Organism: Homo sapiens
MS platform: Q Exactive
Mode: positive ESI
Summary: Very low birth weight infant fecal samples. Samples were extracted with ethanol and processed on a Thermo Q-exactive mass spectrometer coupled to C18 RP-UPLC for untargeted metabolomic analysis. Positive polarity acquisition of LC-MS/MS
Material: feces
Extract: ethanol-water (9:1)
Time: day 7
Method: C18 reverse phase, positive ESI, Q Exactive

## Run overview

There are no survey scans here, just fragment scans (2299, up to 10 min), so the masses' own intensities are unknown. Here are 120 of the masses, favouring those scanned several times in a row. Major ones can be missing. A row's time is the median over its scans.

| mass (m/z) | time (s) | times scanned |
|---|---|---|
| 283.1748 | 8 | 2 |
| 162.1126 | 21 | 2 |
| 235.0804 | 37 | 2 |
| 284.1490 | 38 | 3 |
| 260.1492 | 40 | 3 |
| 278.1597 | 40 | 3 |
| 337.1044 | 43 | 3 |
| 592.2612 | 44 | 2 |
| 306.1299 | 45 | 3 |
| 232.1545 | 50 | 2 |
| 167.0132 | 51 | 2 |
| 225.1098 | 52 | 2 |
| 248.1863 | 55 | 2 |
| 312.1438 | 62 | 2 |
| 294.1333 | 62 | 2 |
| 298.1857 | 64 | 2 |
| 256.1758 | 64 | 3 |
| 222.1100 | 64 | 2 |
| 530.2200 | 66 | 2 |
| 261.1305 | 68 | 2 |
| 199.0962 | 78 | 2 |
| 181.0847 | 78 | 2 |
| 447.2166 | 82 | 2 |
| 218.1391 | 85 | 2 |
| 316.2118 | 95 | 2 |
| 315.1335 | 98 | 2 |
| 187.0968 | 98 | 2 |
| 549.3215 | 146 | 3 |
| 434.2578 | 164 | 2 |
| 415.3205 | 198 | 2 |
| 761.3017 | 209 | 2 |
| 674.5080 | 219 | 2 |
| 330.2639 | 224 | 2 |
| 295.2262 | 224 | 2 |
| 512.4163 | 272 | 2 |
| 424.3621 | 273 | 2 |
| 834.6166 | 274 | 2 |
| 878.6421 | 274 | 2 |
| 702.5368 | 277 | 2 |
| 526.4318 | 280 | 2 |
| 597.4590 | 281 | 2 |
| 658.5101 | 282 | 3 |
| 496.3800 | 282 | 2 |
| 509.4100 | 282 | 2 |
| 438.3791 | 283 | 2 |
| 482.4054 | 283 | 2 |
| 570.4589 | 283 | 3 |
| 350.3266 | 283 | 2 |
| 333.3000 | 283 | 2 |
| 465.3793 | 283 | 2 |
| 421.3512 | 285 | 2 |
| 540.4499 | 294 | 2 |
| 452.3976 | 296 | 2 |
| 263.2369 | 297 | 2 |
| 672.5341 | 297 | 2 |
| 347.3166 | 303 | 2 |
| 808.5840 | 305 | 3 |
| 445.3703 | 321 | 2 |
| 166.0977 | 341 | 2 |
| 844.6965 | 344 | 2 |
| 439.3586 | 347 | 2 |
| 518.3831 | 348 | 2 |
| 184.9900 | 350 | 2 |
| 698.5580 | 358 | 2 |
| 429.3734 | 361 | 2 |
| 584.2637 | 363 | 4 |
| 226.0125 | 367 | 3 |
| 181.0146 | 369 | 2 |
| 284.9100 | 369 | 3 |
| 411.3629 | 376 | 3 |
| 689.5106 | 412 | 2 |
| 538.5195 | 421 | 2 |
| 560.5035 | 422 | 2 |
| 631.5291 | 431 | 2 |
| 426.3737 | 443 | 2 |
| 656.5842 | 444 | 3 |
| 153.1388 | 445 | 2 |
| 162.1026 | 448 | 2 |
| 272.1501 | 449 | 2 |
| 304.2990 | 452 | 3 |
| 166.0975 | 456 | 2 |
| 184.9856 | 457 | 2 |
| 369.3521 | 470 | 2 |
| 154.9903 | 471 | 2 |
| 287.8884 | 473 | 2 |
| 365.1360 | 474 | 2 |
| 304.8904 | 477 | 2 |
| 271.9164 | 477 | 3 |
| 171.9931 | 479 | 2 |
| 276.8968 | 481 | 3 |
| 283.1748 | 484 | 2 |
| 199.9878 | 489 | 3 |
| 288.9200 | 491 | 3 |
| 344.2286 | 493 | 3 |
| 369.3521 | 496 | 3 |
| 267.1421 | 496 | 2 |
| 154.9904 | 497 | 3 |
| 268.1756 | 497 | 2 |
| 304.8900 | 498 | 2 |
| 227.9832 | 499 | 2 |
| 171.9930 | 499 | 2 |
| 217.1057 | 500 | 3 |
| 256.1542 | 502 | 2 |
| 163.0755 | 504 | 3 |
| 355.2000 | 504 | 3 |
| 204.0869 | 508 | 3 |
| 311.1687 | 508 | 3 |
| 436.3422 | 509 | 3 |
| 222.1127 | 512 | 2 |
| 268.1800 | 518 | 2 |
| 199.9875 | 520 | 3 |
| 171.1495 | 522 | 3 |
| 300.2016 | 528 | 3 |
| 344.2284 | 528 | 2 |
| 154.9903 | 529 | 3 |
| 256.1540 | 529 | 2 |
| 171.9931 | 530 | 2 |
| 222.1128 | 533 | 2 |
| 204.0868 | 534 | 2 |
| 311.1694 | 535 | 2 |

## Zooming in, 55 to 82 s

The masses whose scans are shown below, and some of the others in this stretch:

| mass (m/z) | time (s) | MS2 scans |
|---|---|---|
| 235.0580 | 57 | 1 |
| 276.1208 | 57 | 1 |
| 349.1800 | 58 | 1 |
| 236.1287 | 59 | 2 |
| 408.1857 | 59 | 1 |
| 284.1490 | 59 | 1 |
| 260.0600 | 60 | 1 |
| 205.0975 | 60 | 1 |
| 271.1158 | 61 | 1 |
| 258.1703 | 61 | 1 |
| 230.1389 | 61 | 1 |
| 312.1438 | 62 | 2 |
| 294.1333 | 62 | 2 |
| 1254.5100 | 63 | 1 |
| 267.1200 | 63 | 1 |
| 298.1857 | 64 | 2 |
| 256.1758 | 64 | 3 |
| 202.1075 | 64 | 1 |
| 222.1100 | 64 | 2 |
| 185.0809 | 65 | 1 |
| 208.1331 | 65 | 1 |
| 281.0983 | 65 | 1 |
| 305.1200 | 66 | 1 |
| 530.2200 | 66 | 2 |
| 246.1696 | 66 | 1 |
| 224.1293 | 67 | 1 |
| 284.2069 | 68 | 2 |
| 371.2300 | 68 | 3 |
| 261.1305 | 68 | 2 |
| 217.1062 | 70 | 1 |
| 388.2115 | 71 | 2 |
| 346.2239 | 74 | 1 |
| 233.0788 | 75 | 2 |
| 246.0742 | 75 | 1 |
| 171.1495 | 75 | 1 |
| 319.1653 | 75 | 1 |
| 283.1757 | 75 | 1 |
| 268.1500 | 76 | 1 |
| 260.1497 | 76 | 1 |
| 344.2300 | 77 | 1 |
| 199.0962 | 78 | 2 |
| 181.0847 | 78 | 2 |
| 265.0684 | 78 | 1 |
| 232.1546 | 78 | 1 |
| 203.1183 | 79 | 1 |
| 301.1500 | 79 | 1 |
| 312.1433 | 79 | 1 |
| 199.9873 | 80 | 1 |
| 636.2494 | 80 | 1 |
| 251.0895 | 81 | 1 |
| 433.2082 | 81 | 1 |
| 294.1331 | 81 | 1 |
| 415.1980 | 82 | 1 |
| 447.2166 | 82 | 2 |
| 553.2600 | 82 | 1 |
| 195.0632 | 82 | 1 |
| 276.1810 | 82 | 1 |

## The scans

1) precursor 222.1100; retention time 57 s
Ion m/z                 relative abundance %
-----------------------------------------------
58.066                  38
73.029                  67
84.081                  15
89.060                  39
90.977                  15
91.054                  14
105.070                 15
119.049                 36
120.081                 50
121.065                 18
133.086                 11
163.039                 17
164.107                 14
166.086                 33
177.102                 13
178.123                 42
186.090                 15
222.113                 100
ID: C12H16NO3+; most likely C12H15NO3 as [M+H]+. No structure assigned. Estimated probability 0.83.
Annotated peaks:
  m/z 58.066 C3H8N+
  m/z 73.029 C3H5O2+
  m/z 84.081 C5H10N+
  m/z 91.054 C7H7+
  m/z 105.070 C8H9+
  m/z 119.049 C8H7O+
  m/z 120.081 C8H10N+
  m/z 121.065 C8H9O+
  m/z 163.039 C9H7O3+
  m/z 164.107 C10H14NO+
  m/z 166.086 C9H12NO2+
  m/z 178.123 C11H16NO+
  m/z 222.113 C12H16NO3+ precursor

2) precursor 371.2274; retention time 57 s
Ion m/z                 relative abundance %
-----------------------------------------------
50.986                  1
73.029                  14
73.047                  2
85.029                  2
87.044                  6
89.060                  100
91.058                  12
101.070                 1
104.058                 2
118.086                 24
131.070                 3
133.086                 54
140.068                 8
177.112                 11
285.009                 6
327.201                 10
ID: [M+H]+ of C16H34O9, probably Octaethylene glycol, OCCOCCOCCOCCOCCOCCOCCOCCO. Estimated probability 0.88. Likely class: Organooxygen compounds.
Structure candidates for C16H34O9 [M+H]+, most likely first:
  88% Octaethylene glycol, OCCOCCOCCOCCOCCOCCOCCOCCO
  12% none of these
Annotated peaks:
  m/z 73.029 C3H5O2+
  m/z 87.044 C4H7O2+
  m/z 89.060 C4H9O2+
  m/z 133.086 C6H13O3+
  m/z 177.112 C8H17O4+
  m/z 327.201 C14H31O8+

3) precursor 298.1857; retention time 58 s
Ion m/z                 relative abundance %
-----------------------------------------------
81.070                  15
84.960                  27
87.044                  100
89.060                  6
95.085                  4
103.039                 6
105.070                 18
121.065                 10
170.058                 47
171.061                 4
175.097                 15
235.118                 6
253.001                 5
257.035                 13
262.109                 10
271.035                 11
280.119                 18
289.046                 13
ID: Composition C12H28NO7+; not identified further. This scan alone may not settle the call.

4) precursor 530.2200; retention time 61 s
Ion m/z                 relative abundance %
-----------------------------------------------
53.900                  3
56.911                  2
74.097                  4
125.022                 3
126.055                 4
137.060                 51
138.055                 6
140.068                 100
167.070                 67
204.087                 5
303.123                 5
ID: Tentative composition C24H36NO12+. This scan alone may not settle the call. Estimated probability 0.71.
Annotated peaks:
  m/z 137.060 C8H9O2+
  m/z 167.070 C9H11O3+
  m/z 204.087 C8H14NO5+
  m/z 303.123 C17H19O5+

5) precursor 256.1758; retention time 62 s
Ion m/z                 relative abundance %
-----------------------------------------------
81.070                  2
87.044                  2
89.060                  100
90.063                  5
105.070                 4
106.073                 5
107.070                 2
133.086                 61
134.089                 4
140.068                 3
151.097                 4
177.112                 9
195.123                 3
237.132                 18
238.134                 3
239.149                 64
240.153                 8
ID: [M+NH4]+ of C10H22O6, probably pentaethylene glycol, OCCOCCOCCOCCOCCO. Estimated probability 0.90. Likely class: Organooxygen compounds.
Structure candidates for C10H22O6 [M+NH4]+, most likely first:
  90% pentaethylene glycol, OCCOCCOCCOCCOCCO
  10% none of these
Annotated peaks:
  m/z 89.060 C4H9O2+
  m/z 133.086 C6H13O3+
  m/z 151.097 C6H15O4+
  m/z 177.112 C8H17O4+
  m/z 239.149 C10H23O6+

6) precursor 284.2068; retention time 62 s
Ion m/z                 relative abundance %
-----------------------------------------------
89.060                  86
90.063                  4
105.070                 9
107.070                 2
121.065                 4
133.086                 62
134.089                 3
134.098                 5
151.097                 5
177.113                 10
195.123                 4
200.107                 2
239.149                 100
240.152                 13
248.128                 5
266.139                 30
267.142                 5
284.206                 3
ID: Tentatively 3,6,9,12,15-Pentaoxaheptadecan-1-ol, CCOCCOCCOCCOCCOCCO (C12H26O6, [M+NH4]+). Estimated probability 0.54. Likely class: Organooxygen compounds.
Structure candidates for C12H26O6 [M+NH4]+, most likely first:
  54% 3,6,9,12,15-Pentaoxaheptadecan-1-ol, CCOCCOCCOCCOCCOCCO
  46% none of these
Annotated peaks:
  m/z 89.060 C4H9O2+
  m/z 105.070 C8H9+
  m/z 121.065 C8H9O+
  m/z 133.086 C6H13O3+
  m/z 151.097 C6H15O4+
  m/z 195.123 C8H19O5+
  m/z 239.149 C10H23O6+
  m/z 284.206 C12H30NO6+ precursor

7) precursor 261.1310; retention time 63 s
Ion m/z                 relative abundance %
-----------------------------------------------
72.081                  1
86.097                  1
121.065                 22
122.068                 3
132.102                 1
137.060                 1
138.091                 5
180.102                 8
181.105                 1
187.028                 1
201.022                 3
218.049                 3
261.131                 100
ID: Elutes with scan 5, and together they fit one molecule, C10H22O6, as [M+NH4]+ there and [M+Na]+ here. Tentatively pentaethylene glycol, OCCOCCOCCOCCOCCO (C10H22O6, [M+Na]+). This ion alone may not settle the call. Estimated probability 0.67.
Annotated peaks:
  m/z 121.065 C8H9O+
  m/z 261.131 C10H22NaO6+ precursor

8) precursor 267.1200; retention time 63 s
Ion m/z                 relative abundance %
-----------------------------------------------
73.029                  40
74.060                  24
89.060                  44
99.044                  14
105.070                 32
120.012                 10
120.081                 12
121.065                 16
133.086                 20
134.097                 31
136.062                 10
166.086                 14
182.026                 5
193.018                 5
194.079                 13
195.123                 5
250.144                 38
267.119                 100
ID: By mass alone: 134.097 C9H12N+, 120.081 C8H10N+, 105.070 C8H9+, 89.060 C4H9O2+, 74.060 C3H8NO+, 73.029 C3H5O2+. Often a marker: 120.081 (phenylalanine immonium), 89.060 (polyethylene glycol unit); isomers are possible.

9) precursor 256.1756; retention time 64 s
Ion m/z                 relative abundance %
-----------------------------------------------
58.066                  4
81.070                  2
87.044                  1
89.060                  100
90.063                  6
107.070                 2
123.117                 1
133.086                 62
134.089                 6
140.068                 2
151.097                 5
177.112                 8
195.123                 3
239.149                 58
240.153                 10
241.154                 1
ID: C10H22O6, seen as [M+NH4]+; assigned to pentaethylene glycol, OCCOCCOCCOCCOCCO. Estimated probability 0.91. Likely class: Organooxygen compounds.
Structure candidates for C10H22O6 [M+NH4]+, most likely first:
  91% pentaethylene glycol, OCCOCCOCCOCCOCCO
  9% none of these
Annotated peaks:
  m/z 89.060 C4H9O2+
  m/z 133.086 C6H13O3+
  m/z 151.097 C6H15O4+
  m/z 177.112 C8H17O4+
  m/z 239.149 C10H23O6+

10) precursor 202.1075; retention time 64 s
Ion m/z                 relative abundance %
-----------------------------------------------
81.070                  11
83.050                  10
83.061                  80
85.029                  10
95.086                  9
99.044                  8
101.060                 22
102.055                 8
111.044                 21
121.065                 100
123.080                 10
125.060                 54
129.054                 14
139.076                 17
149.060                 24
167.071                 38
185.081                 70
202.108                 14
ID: C9H16NO4+; most likely C9H12O4 as [M+NH4]+. No structure assigned. Estimated probability 0.91.
Annotated peaks:
  m/z 81.070 C6H9+
  m/z 83.050 C5H7O+
  m/z 85.029 C4H5O2+
  m/z 95.086 C7H11+
  m/z 99.044 C5H7O2+
  m/z 101.060 C5H9O2+
  m/z 111.044 C6H7O2+
  m/z 121.065 C8H9O+
  m/z 123.080 C8H11O+
  m/z 125.060 C7H9O2+
  m/z 129.054 C6H9O3+
  m/z 139.076 C8H11O2+
  m/z 149.060 C9H9O2+
  m/z 167.071 C9H11O3+
  m/z 185.081 C9H13O4+
  m/z 202.108 C9H16NO4+ precursor

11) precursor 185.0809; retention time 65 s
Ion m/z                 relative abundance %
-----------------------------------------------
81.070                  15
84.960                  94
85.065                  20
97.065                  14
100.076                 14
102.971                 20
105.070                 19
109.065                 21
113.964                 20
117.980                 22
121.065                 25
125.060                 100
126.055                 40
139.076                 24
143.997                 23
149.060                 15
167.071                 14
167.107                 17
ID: Appears at about the same time as scan 10, and the two masses fit one molecule, C9H12O4, as [M+NH4]+ there and [M+H]+ here. So this ion is probably C9H13O4+.
Annotated peaks:
  m/z 81.070 C6H9+
  m/z 85.065 C5H9O+
  m/z 97.065 C6H9O+
  m/z 105.070 C8H9+
  m/z 109.065 C7H9O+
  m/z 121.065 C8H9O+
  m/z 125.060 C7H9O2+
  m/z 139.076 C8H11O2+
  m/z 149.060 C9H9O2+
  m/z 167.071 C9H11O3+

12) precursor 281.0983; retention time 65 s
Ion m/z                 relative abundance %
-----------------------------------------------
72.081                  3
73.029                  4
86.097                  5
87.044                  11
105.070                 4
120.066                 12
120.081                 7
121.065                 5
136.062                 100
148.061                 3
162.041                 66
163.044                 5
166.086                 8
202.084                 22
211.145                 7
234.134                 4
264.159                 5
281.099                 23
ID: C10H13N6O4+; most likely C10H12N6O4 as [M+H]+. No structure assigned. Estimated probability 0.96.
Structure candidates for C10H12N6O4 [M+H]+, most likely first:
  27% 3-hydroxy-2-(7H-purin-6-ylcarbamoylamino)butanoic acid, CC(O)C(NC(=O)Nc1ncnc2nc[nH]c12)C(=O)O
  73% none of these
Annotated peaks:
  m/z 87.044 C4H7O2+
  m/z 120.066 C4H10NO3+
  m/z 136.062 C5H6N5+
  m/z 162.041 C6H4N5O+
  m/z 281.099 C10H13N6O4+ precursor

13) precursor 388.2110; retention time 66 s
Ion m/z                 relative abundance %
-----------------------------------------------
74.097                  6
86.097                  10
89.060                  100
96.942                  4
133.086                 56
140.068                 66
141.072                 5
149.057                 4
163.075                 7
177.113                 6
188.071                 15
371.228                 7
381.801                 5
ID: C22H30NO5+; most likely C22H29NO5 as [M+H]+. No structure assigned. This scan alone may not settle the call. Estimated probability 0.72.
Structure candidates for C22H29NO5 [M+H]+, most likely first:
  32% CCOC(=O)c1cc(C(C)(C)C)oc1CNC(=O)c1c(C)oc2c1CCCC2
  68% none of these
Annotated peaks:
  m/z 74.097 C4H12N+
  m/z 86.097 C5H12N+
  m/z 163.075 C10H11O2+
  m/z 188.071 C11H10NO2+

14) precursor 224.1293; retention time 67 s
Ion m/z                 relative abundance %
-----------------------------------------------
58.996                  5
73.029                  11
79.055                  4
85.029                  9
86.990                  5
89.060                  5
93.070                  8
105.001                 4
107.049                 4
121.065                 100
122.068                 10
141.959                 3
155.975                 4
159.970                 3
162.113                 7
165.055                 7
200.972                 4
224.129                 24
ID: Composition C12H18NO3+; not identified further. Estimated probability 0.99.
Annotated peaks:
  m/z 73.029 C3H5O2+
  m/z 85.029 C4H5O2+
  m/z 93.070 C7H9+
  m/z 107.049 C7H7O+
  m/z 121.065 C8H9O+
  m/z 165.055 C9H9O3+
  m/z 224.129 C12H18NO3+ precursor

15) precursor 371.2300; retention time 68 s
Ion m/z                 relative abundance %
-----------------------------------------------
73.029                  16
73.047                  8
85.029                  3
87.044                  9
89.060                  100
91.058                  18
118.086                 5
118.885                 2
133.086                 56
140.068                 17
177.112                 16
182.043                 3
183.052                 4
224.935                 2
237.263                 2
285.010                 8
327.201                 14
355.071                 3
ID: Tentatively Octaethylene glycol, OCCOCCOCCOCCOCCOCCOCCOCCO (C16H34O9, [M+H]+). Estimated probability 0.51. Likely class: Organooxygen compounds.
Structure candidates for C16H34O9 [M+H]+, most likely first:
  51% Octaethylene glycol, OCCOCCOCCOCCOCCOCCOCCOCCO
  49% none of these
Annotated peaks:
  m/z 73.029 C3H5O2+
  m/z 87.044 C4H7O2+
  m/z 89.060 C4H9O2+
  m/z 133.086 C6H13O3+
  m/z 177.112 C8H17O4+
  m/z 327.201 C14H31O8+

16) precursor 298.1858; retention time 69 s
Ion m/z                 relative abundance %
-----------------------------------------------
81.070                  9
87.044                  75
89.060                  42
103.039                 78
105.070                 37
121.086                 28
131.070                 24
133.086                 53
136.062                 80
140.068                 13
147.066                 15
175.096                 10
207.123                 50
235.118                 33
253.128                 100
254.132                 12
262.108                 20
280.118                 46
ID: C12H28NO7+; most likely C12H24O7 as [M+NH4]+. No structure assigned. This scan alone may not settle the call. Estimated probability 0.89.
Structure candidates for C12H24O7 [M+NH4]+, most likely first:
  43% CCOC(=O)COCCOCCOCCOCCO
  57% none of these
Annotated peaks:
  m/z 81.070 C6H9+
  m/z 87.044 C4H7O2+
  m/z 89.060 C4H9O2+
  m/z 103.039 C4H7O3+
  m/z 105.070 C8H9+
  m/z 121.086 C5H13O3+
  m/z 131.070 C6H11O3+
  m/z 133.086 C6H13O3+
  m/z 147.066 C6H11O4+
  m/z 207.123 C9H19O5+
  m/z 235.118 C10H19O6+
  m/z 253.128 C10H21O7+

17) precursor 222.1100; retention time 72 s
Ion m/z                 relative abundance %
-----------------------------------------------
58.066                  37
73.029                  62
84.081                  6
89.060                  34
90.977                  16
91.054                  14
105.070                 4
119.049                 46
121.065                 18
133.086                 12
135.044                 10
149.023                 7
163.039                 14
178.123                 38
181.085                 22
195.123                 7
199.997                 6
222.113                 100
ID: Composition C12H16NO3+; not identified further. Estimated probability 0.91.
Annotated peaks:
  m/z 58.066 C3H8N+
  m/z 73.029 C3H5O2+
  m/z 84.081 C5H10N+
  m/z 91.054 C7H7+
  m/z 105.070 C8H9+
  m/z 119.049 C8H7O+
  m/z 121.065 C8H9O+
  m/z 135.044 C8H7O2+
  m/z 149.023 C8H5O3+
  m/z 163.039 C9H7O3+
  m/z 178.123 C11H16NO+
  m/z 222.113 C12H16NO3+ precursor

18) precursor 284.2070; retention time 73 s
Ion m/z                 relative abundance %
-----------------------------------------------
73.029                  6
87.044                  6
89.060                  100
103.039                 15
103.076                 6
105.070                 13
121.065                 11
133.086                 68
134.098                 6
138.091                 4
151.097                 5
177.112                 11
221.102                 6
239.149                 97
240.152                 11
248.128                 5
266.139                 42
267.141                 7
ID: Tentatively 3,6,9,12,15-Pentaoxaheptadecan-1-ol, CCOCCOCCOCCOCCOCCO (C12H26O6, [M+NH4]+). Estimated probability 0.52. Likely class: Organooxygen compounds.
Structure candidates for C12H26O6 [M+NH4]+, most likely first:
  52% 3,6,9,12,15-Pentaoxaheptadecan-1-ol, CCOCCOCCOCCOCCOCCO
  48% none of these
Annotated peaks:
  m/z 73.029 C3H5O2+
  m/z 87.044 C4H7O2+
  m/z 89.060 C4H9O2+
  m/z 103.039 C4H7O3+
  m/z 103.076 C5H11O2+
  m/z 105.070 C8H9+
  m/z 121.065 C8H9O+
  m/z 133.086 C6H13O3+
  m/z 151.097 C6H15O4+
  m/z 239.149 C10H23O6+

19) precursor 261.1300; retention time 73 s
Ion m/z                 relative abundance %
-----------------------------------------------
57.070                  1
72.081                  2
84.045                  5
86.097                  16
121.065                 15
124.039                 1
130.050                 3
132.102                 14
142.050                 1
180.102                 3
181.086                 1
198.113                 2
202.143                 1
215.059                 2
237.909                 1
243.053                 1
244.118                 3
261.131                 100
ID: Elutes with scan 5, and together they fit one molecule, C10H22O6, as [M+NH4]+ there and [M+Na]+ here. Going by this scan only: By mass alone: 57.070 C4H9+.

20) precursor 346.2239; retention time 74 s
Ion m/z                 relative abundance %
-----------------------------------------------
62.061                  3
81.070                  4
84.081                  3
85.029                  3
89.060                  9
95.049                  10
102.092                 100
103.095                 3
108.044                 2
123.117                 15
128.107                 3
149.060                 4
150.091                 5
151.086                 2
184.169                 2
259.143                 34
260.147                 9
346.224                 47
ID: C17H32NO6+; most likely C17H31NO6 as [M+H]+. No structure assigned. Estimated probability 0.94.
Structure candidates for C17H31NO6 [M+H]+, most likely first:
  16% CC1(C)CC(OC(=O)CCC(=O)OCCO)CC(C)(C)N1CCO (in silico)
  5% CC1(C)CC(OCCOC(=O)CCC(=O)O)CC(C)(C)N1CCO (in silico)
  79% none of these
Annotated peaks:
  m/z 81.070 C6H9+
  m/z 89.060 C4H9O2+
  m/z 95.049 C6H7O+
  m/z 102.092 C5H12NO+
  m/z 123.117 C9H15+
  m/z 149.060 C9H9O2+
  m/z 150.091 C9H12NO+
  m/z 346.224 C17H32NO6+ precursor

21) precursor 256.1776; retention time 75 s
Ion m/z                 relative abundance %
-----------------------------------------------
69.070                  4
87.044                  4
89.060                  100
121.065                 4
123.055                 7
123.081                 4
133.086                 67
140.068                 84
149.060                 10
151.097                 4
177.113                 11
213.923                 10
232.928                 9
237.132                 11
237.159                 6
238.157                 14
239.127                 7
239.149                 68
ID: [M+NH4]+ of C10H22O6, probably pentaethylene glycol, OCCOCCOCCOCCOCCO. Estimated probability 0.78. Likely class: Organooxygen compounds.
Structure candidates for C10H22O6 [M+NH4]+, most likely first:
  78% pentaethylene glycol, OCCOCCOCCOCCOCCO
  22% none of these
Annotated peaks:
  m/z 87.044 C4H7O2+
  m/z 89.060 C4H9O2+
  m/z 121.065 C8H9O+
  m/z 123.081 C8H11O+
  m/z 133.086 C6H13O3+
  m/z 151.097 C6H15O4+
  m/z 177.113 C8H17O4+
  m/z 239.149 C10H23O6+

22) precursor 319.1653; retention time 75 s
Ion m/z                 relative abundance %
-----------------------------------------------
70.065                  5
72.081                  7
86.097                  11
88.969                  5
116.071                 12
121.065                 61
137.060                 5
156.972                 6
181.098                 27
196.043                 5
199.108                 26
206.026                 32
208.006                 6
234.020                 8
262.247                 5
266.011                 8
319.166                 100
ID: Tentative composition C17H23N2O4+. Estimated probability 0.65.
Annotated peaks:
  m/z 70.065 C4H8N+
  m/z 72.081 C4H10N+
  m/z 86.097 C5H12N+
  m/z 116.071 C5H10NO2+
  m/z 121.065 C8H9O+
  m/z 137.060 C8H9O2+
  m/z 181.098 C9H13N2O2+
  m/z 199.108 C9H15N2O3+
  m/z 319.166 C17H23N2O4+ precursor

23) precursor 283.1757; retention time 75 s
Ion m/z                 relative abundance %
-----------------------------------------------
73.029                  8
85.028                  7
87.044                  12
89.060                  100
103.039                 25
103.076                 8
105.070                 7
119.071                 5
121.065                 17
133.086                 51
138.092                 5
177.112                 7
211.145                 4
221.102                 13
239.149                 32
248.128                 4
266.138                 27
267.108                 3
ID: Tentative: Hexaethylene glycol (C12H26O7, [M+H]+), OCCOCCOCCOCCOCCOCCO, or a close isomer. Compound class: Organic oxygen compounds / Organooxygen compounds.
Annotated peaks:
  m/z 87.044 C4H7O2+
  m/z 89.060 C4H9O2+
  m/z 133.086 C6H13O3+
  m/z 177.112 C8H17O4+
  m/z 239.149 C10H23O6+

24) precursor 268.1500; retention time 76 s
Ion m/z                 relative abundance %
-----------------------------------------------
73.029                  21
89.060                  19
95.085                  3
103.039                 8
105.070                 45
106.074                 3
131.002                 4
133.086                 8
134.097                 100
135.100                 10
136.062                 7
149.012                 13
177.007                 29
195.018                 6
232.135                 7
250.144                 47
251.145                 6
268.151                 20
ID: By mass alone: 133.086 C6H13O3+, 103.039 C4H7O3+, 89.060 C4H9O2+, 73.029 C3H5O2+. Often a marker: 89.060 (polyethylene glycol unit); isomers are possible.

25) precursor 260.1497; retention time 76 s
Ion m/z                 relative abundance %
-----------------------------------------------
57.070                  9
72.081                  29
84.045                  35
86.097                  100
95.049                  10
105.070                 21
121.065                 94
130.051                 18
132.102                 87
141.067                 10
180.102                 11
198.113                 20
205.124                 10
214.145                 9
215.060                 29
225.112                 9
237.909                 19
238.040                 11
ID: C12H22NO5+; most likely C12H21NO5 as [M+H]+. No structure assigned. Estimated probability 0.95. Likely class: Carboxylic acids and derivatives.
Annotated peaks:
  m/z 57.070 C4H9+
  m/z 72.081 C4H10N+
  m/z 84.045 C4H6NO+
  m/z 86.097 C5H12N+
  m/z 95.049 C6H7O+
  m/z 105.070 C8H9+
  m/z 121.065 C8H9O+
  m/z 130.051 C5H8NO3+
  m/z 132.102 C6H14NO2+
  m/z 180.102 C10H14NO2+
  m/z 198.113 C10H16NO3+
  m/z 214.145 C11H20NO3+
  m/z 225.112 C12H17O4+

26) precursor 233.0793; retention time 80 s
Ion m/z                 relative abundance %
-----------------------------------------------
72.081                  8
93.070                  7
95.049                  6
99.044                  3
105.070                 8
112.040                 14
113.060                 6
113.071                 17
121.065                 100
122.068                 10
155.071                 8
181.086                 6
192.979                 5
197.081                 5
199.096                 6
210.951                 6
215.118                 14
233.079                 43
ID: Tentative composition C11H14NaO4+. This scan alone may not settle the call. Estimated probability 0.84.
Annotated peaks:
  m/z 93.070 C7H9+
  m/z 95.049 C6H7O+
  m/z 105.070 C8H9+
  m/z 113.060 C6H9O2+
  m/z 121.065 C8H9O+
  m/z 155.071 C8H11O3+
  m/z 181.086 C10H13O3+
  m/z 197.081 C10H13O4+
  m/z 233.079 C11H14NaO4+ precursor

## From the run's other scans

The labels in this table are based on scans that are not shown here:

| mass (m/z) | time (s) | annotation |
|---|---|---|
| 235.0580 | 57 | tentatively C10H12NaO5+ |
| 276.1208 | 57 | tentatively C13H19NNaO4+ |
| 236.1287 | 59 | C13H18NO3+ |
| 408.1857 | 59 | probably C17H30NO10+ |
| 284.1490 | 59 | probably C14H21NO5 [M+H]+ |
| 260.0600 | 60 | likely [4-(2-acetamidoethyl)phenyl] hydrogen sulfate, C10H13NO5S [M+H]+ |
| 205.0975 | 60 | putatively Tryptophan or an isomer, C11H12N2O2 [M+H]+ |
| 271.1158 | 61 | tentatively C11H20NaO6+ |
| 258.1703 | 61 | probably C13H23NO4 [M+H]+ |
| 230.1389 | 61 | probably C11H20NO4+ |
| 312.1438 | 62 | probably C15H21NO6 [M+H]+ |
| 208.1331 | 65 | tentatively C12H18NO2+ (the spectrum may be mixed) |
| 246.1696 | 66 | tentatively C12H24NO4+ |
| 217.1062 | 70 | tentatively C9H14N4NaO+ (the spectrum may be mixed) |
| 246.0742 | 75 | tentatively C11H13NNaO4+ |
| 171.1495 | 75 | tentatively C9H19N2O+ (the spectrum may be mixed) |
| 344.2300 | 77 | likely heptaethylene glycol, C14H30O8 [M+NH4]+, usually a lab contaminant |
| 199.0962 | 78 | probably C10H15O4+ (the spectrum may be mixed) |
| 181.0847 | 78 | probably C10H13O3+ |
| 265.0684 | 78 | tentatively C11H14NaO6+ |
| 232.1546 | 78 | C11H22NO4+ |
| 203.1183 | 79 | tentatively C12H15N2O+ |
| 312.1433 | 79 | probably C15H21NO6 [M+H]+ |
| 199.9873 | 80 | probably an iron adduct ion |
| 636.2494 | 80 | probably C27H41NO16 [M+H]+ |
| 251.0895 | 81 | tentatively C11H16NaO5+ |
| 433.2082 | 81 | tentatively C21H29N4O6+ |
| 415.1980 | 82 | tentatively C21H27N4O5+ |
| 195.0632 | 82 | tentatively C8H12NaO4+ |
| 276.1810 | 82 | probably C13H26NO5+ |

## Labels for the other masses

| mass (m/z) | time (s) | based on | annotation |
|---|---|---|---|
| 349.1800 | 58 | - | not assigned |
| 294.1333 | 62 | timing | probably [M+H-H2O]+ of the molecule that gives 312.1438 (C15H21NO6) |
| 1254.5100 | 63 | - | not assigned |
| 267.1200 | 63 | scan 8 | not assigned |
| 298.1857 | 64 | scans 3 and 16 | probably C12H24O7 [M+NH4]+ |
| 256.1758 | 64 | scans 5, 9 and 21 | likely pentaethylene glycol, C10H22O6 [M+NH4]+, usually a lab contaminant |
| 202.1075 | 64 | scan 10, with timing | probably [M+NH4]+ of the molecule that gives 185.0809 (C9H12O4) |
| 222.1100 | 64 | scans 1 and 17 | probably C12H15NO3 [M+H]+ |
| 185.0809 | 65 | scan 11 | probably C9H12O4 [M+H]+ |
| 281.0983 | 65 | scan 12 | probably C10H12N6O4 [M+H]+ |
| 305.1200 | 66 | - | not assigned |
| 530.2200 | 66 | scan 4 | tentatively C24H36NO12+ |
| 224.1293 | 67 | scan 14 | C12H18NO3+ |
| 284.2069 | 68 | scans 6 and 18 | tentatively 3,6,9,12,15-Pentaoxaheptadecan-1-ol, C12H26O6 [M+NH4]+, usually a lab contaminant |
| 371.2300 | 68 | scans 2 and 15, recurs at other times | likely Octaethylene glycol, C16H34O9 [M+H]+, usually a lab contaminant (perhaps background, or a peak's tail) |
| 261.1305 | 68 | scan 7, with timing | probably [M+Na]+ of the molecule that gives 256.1758 (likely pentaethylene glycol), usually a lab contaminant |
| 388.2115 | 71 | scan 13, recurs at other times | probably C22H29NO5 [M+H]+ (perhaps background, or a peak's tail) |
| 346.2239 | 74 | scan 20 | probably C17H31NO6 [M+H]+ |
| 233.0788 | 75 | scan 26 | tentatively C11H14NaO4+ |
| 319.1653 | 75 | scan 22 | tentatively C17H23N2O4+ |
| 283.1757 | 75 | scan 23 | tentatively Hexaethylene glycol or an isomer, C12H26O7 [M+H]+, usually a lab contaminant |
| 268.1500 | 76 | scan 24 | not assigned |
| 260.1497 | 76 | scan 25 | probably C12H21NO5 [M+H]+ |
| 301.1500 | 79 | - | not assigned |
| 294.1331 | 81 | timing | probably [M+H-H2O]+ of the molecule that gives 312.1433 (C15H21NO6) |
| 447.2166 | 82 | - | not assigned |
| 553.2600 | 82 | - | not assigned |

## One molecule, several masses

- At 62 s, 2 masses probably come from one molecule, C15H21NO6: 312.1438 [M+H]+ and 294.1333 [M+H-H2O]+.
- At 64 s, 2 masses probably come from one molecule, likely pentaethylene glycol (C10H22O6), usually a lab contaminant: 256.1758 [M+NH4]+ and 261.1305 [M+Na]+.
- At 65 s, 2 masses probably come from one molecule, C9H12O4: 185.0809 [M+H]+ and 202.1075 [M+NH4]+.
- At 79 s, 2 masses probably come from one molecule, C15H21NO6: 312.1433 [M+H]+ and 294.1331 [M+H-H2O]+.